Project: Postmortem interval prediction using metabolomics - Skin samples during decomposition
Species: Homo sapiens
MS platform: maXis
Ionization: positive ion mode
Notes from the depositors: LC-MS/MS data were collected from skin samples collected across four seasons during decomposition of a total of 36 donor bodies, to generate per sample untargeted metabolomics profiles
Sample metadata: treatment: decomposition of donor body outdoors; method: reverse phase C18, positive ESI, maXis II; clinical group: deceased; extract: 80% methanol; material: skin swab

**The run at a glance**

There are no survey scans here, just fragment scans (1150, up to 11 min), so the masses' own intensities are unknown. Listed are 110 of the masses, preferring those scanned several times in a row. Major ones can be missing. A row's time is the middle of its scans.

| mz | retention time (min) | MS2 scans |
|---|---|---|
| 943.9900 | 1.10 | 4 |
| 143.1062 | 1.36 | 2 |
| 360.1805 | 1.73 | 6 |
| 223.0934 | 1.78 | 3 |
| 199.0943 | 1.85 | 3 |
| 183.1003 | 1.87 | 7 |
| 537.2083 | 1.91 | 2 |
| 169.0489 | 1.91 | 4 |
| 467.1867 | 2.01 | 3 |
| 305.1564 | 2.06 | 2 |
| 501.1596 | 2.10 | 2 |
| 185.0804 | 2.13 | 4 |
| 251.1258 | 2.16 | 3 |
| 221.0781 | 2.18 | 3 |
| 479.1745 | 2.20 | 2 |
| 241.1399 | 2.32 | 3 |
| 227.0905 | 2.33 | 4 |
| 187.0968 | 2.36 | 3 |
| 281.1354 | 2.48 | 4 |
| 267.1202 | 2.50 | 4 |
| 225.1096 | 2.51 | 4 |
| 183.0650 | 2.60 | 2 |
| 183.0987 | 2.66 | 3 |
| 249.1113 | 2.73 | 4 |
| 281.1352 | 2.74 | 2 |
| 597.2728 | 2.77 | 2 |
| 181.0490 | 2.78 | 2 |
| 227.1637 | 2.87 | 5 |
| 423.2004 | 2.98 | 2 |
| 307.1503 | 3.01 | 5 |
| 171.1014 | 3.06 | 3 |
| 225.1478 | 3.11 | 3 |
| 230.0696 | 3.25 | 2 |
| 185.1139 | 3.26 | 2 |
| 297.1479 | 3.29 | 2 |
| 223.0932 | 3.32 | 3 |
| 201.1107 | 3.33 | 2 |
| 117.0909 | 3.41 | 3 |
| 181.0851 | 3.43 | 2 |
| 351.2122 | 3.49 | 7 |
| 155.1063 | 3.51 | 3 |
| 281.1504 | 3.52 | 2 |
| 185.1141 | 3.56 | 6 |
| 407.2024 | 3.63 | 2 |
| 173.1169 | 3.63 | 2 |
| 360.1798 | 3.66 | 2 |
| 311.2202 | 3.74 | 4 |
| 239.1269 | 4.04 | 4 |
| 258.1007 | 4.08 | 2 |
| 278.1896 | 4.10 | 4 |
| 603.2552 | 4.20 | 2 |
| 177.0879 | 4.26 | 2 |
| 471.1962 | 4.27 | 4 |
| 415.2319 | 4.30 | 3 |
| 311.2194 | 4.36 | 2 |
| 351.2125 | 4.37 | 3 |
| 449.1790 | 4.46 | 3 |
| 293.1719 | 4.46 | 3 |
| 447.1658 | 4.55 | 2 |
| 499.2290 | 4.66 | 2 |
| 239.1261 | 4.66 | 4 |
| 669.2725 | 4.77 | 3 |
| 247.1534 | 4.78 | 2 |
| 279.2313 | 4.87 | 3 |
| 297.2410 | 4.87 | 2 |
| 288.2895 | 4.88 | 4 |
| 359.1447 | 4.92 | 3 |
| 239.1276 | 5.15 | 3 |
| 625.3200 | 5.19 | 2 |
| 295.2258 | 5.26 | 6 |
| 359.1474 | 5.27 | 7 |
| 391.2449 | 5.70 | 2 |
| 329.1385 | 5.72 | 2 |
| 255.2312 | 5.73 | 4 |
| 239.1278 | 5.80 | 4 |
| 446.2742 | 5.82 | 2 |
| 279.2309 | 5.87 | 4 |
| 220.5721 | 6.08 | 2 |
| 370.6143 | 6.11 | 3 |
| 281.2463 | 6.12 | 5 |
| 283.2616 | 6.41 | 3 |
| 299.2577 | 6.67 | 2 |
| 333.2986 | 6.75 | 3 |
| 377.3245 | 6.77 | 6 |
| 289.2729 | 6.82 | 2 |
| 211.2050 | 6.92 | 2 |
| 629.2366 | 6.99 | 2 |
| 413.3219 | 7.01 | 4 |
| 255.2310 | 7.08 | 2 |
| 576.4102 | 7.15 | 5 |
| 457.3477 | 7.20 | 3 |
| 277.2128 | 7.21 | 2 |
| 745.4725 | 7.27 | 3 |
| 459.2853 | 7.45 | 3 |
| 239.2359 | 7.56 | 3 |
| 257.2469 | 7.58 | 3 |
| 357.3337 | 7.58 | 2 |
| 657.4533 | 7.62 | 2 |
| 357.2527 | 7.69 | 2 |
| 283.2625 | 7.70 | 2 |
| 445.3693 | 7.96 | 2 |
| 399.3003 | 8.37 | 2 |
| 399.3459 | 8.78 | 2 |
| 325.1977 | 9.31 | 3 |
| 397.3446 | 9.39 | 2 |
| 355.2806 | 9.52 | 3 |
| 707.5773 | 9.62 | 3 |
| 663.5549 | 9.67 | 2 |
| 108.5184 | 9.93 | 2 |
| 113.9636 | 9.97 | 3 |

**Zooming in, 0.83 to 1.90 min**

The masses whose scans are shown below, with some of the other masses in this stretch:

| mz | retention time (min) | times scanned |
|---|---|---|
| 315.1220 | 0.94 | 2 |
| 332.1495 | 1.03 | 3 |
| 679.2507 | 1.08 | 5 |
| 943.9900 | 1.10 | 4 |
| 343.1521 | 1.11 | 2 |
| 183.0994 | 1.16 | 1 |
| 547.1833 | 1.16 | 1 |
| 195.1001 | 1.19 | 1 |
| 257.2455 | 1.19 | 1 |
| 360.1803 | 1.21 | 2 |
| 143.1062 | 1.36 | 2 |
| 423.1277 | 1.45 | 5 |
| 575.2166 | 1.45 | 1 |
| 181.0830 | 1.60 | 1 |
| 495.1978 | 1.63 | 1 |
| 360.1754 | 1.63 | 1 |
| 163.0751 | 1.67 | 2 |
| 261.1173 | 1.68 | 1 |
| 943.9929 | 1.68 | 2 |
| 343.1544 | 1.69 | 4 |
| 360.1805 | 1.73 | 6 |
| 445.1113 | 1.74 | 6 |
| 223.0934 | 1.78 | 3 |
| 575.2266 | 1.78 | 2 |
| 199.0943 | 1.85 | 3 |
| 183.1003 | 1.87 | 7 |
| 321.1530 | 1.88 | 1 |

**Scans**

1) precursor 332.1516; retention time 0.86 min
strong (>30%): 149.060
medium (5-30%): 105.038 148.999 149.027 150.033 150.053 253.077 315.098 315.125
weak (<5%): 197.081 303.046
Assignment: Best ion formula, uncertain: C18H22NO5+. This scan alone may not settle the call. (p = 0.68).
Candidates for C18H18O5 [M+NH4]+, with the chance of each:
Diethylene glycol dibenzoate, O=C(OCCOCCOC(=O)c1ccccc1)c1ccccc1 (24%)
something else (76%)
Peak assignments:
149.060 = C9H9O2+
315.125 = C18H19O5+ (NH3 lost)

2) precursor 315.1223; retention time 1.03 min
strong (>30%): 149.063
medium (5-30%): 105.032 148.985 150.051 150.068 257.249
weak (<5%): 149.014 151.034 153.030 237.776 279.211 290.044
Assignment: The ion is C18H19O5+. This scan alone may not settle the call. Some main peaks are unassigned, so the spectrum may be mixed.

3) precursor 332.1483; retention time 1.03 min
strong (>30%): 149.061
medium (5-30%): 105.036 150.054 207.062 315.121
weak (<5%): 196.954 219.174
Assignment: Likely Diethylene glycol dibenzoate, O=C(OCCOCCOC(=O)c1ccccc1)c1ccccc1 (C18H18O5, [M+NH4]+). (p = 0.86). Likely class: Benzene and substituted derivatives.
Candidates for C18H18O5 [M+NH4]+, with the chance of each:
Diethylene glycol dibenzoate, O=C(OCCOCCOC(=O)c1ccccc1)c1ccccc1 (86%)
something else (14%)
Peak assignments:
149.061 = C9H9O2+ (piece *CCOC(=O)c1ccccc1)
150.054 = C8H8NO2+
315.121 = C18H19O5+ (NH3 lost)

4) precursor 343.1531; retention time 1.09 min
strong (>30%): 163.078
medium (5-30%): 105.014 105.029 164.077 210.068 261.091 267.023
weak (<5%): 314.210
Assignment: The ion is C20H23O5+. This scan alone may not settle the call. Some main peaks are unassigned, so the spectrum may be mixed.

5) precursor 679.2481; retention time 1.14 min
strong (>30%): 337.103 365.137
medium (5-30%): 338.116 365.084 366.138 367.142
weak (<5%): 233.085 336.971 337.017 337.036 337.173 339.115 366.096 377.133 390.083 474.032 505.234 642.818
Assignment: Unassigned.

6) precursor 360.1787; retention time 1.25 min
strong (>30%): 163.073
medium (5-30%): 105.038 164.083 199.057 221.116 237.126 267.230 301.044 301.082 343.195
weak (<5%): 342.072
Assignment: Best ion formula, uncertain: C20H26NO5+. Some main peaks are unassigned, so the spectrum may be mixed.

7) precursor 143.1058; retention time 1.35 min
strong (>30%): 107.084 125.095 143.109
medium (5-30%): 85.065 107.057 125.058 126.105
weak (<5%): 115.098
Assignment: Neutral losses: H2O to 125.095, 2 H2O to 107.084.

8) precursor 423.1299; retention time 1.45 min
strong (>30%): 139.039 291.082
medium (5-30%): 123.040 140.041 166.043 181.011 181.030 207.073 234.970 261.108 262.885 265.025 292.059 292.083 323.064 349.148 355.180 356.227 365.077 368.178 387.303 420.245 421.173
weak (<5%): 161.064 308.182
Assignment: Best ion formula, uncertain: C20H23O10+. Some main peaks are unassigned, so the spectrum may be mixed.

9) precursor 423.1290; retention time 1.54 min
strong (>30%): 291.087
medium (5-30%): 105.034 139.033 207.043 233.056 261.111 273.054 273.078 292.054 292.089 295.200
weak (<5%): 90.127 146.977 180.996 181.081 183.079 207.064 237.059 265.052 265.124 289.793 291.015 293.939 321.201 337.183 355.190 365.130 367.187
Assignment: Best ion formula, uncertain: C20H23O10+. (p = 0.59).
Peak assignments:
105.034 = C7H5O+
180.996 = C4H5O8+
183.079 = C13H11O+
207.064 = C11H11O4+
237.059 = C8H13O8+
261.111 = C15H17O4+
273.078 = C15H13O5+
291.087 = C15H15O6+

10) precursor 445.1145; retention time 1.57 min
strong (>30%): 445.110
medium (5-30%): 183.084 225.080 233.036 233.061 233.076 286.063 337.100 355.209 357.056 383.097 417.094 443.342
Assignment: Best ion formula, uncertain: C20H22NaO10+. This ion alone may not settle the call. (p = 0.62).
Peak assignments:
183.084 = C6H15O6+
233.076 = C11H14NaO4+
357.056 = C16H14NaO8+ (C4H8O2 lost)
445.110 = C20H22NaO10+ precursor

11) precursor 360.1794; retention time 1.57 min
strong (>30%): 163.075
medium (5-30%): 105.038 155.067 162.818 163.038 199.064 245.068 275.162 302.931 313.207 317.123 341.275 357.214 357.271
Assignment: The ion is C20H26NO5+. This scan alone may not settle the call. (p = 0.95).
Candidates for C20H22O5 [M+NH4]+, with the chance of each:
Di(propylene glycol) dibenzoate, CC(COCC(C)OC(=O)c1ccccc1)OC(=O)c1ccccc1 (29%)
something else (71%)
Peak assignments:
163.038 = C9H7O3+
163.075 = C10H11O2+
275.162 = C17H23O3+ (C3H3NO2 lost)

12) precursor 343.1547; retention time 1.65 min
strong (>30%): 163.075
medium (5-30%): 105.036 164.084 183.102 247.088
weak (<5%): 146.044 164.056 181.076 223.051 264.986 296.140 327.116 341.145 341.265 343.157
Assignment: [M+H]+ of C20H22O5; best candidate, uncertain: Di(propylene glycol) dibenzoate, CC(COCC(C)OC(=O)c1ccccc1)OC(=O)c1ccccc1. This scan alone may not settle the call. (p = 0.54).
Candidates for C20H22O5 [M+H]+, with the chance of each:
Di(propylene glycol) dibenzoate, CC(COCC(C)OC(=O)c1ccccc1)OC(=O)c1ccccc1 (54%)
2-(2-benzoyloxypropoxy)propyl benzoate, CC(COC(=O)c1ccccc1)OCC(C)OC(=O)c1ccccc1 (18%)
3-(3-benzoyloxypropoxy)propyl benzoate, O=C(OCCCOCCCOC(=O)c1ccccc1)c1ccccc1 (6%)
2-(1-benzoyloxypropan-2-yloxy)propyl benzoate, CC(COC(=O)c1ccccc1)OC(C)COC(=O)c1ccccc1 (6%)
something else (16%)
Peak assignments:
163.075 = C10H11O2+
183.102 = C10H15O3+
343.157 = C20H23O5+ precursor

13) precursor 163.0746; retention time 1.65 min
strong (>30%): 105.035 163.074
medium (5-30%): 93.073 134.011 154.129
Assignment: C10H11O2+; most likely C10H10O2 as [M+H]+. No structure assigned.

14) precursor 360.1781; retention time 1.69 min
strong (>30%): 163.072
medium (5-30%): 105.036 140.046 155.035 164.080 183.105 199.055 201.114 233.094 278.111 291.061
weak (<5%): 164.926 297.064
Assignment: Best ion formula, uncertain: C20H26NO5+. This scan alone may not settle the call. Some main peaks are unassigned, so the spectrum may be mixed.

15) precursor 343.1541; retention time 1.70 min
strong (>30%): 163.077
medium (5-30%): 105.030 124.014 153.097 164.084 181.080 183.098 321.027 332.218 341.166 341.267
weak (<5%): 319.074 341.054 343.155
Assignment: Likely Di(propylene glycol) dibenzoate, CC(COCC(C)OC(=O)c1ccccc1)OC(=O)c1ccccc1 (C20H22O5, [M+H]+). This scan alone may not settle the call. (p = 0.78).
Candidates for C20H22O5 [M+H]+, with the chance of each:
Di(propylene glycol) dibenzoate, CC(COCC(C)OC(=O)c1ccccc1)OC(=O)c1ccccc1 (78%)
something else (22%)
Peak assignments:
163.077 = C10H11O2+ (piece *CC(C)OC(=O)c1ccccc1)
343.155 = C20H23O5+ precursor

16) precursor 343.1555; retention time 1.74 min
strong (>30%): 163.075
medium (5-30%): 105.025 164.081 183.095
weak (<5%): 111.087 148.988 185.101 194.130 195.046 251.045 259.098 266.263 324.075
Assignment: Likely Di(propylene glycol) dibenzoate, CC(COCC(C)OC(=O)c1ccccc1)OC(=O)c1ccccc1 (C20H22O5, [M+H]+). This scan alone may not settle the call. (p = 0.74).
Candidates for C20H22O5 [M+H]+, with the chance of each:
Di(propylene glycol) dibenzoate, CC(COCC(C)OC(=O)c1ccccc1)OC(=O)c1ccccc1 (74%)
2-(2-benzoyloxypropoxy)propyl benzoate, CC(COC(=O)c1ccccc1)OCC(C)OC(=O)c1ccccc1 (8%)
something else (18%)
Peak assignments:
163.075 = C10H11O2+ (piece *CC(C)OC(=O)c1ccccc1)

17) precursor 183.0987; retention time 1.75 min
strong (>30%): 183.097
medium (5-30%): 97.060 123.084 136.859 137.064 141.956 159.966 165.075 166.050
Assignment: Likely inorganic or metal-containing ion. This scan alone may not settle the call. (p = 0.78)

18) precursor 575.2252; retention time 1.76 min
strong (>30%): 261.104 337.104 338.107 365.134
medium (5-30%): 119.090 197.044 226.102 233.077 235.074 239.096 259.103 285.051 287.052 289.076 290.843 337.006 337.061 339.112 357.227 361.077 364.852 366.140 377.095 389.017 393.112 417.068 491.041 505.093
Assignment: C31H36NaO9+; most likely C31H36O9 as [M+Na]+. No structure assigned. This scan alone may not settle the call. (p = 0.73).
Peak assignments:
197.044 = C9H9O5+
233.077 = C11H14NaO4+
259.103 = C8H19O9+
285.051 = C17H10NaO3+
365.134 = C20H22NaO5+
393.112 = C17H22NaO9+

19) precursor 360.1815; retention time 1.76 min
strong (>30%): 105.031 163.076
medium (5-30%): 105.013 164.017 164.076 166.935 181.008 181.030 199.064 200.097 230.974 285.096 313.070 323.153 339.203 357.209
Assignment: The ion is C20H26NO5+. This scan alone may not settle the call. Some main peaks are unassigned, so the spectrum may be mixed.

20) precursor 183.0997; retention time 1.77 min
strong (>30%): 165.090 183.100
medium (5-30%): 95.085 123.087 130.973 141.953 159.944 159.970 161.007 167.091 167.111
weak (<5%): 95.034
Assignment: The ion is C10H15O3+. This scan alone may not settle the call.

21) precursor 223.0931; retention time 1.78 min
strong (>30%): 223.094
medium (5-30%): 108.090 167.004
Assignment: Best ion formula, uncertain: C10H16NaO4+. This scan alone may not settle the call. (p = 0.69)

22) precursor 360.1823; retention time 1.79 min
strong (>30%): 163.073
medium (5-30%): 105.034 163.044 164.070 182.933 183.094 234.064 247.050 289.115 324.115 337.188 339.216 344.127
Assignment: The ion is C20H26NO5+. This scan alone may not settle the call. Some main peaks are unassigned, so the spectrum may be mixed.

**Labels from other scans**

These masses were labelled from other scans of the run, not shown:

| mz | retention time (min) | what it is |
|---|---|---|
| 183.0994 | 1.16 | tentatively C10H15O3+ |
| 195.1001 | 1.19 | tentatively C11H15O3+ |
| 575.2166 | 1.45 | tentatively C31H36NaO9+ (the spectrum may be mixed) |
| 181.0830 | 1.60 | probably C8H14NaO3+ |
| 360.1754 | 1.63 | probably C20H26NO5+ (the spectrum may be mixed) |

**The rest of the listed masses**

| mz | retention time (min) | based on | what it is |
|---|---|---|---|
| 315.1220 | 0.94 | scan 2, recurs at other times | probably C18H19O5+ (the spectrum may be mixed) (perhaps background, or a peak's tail) |
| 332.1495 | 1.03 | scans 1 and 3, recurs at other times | likely Diethylene glycol dibenzoate, C18H18O5 [M+NH4]+, usually a lab contaminant (perhaps background, or a peak's tail) |
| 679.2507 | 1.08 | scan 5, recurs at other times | unlabelled (perhaps background, or a peak's tail) |
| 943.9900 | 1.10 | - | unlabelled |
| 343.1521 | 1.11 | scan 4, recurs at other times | probably C20H23O5+ (the spectrum may be mixed) (perhaps background, or a peak's tail) |
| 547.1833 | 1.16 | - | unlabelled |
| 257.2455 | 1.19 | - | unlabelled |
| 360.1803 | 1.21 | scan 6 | tentatively C20H26NO5+ (the spectrum may be mixed) |
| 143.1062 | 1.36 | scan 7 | unlabelled |
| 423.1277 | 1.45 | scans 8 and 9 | tentatively C20H23O10+ (the spectrum may be mixed) |
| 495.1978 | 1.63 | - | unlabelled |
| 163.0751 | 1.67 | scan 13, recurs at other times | probably C10H10O2 [M+H]+ (perhaps background, or a peak's tail) |
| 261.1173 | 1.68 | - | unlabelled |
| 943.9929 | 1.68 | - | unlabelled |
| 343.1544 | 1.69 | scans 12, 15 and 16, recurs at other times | likely Di(propylene glycol) dibenzoate, C20H22O5 [M+H]+, usually a lab contaminant (perhaps background, or a peak's tail) |
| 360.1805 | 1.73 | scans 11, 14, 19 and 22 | probably C20H26NO5+ |
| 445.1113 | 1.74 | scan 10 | tentatively C20H22NaO10+ |
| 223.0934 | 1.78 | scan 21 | tentatively C10H16NaO4+ |
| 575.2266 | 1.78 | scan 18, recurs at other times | probably C31H36O9 [M+Na]+ (perhaps background, or a peak's tail) |
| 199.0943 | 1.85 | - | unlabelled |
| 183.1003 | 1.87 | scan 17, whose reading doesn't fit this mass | unlabelled |
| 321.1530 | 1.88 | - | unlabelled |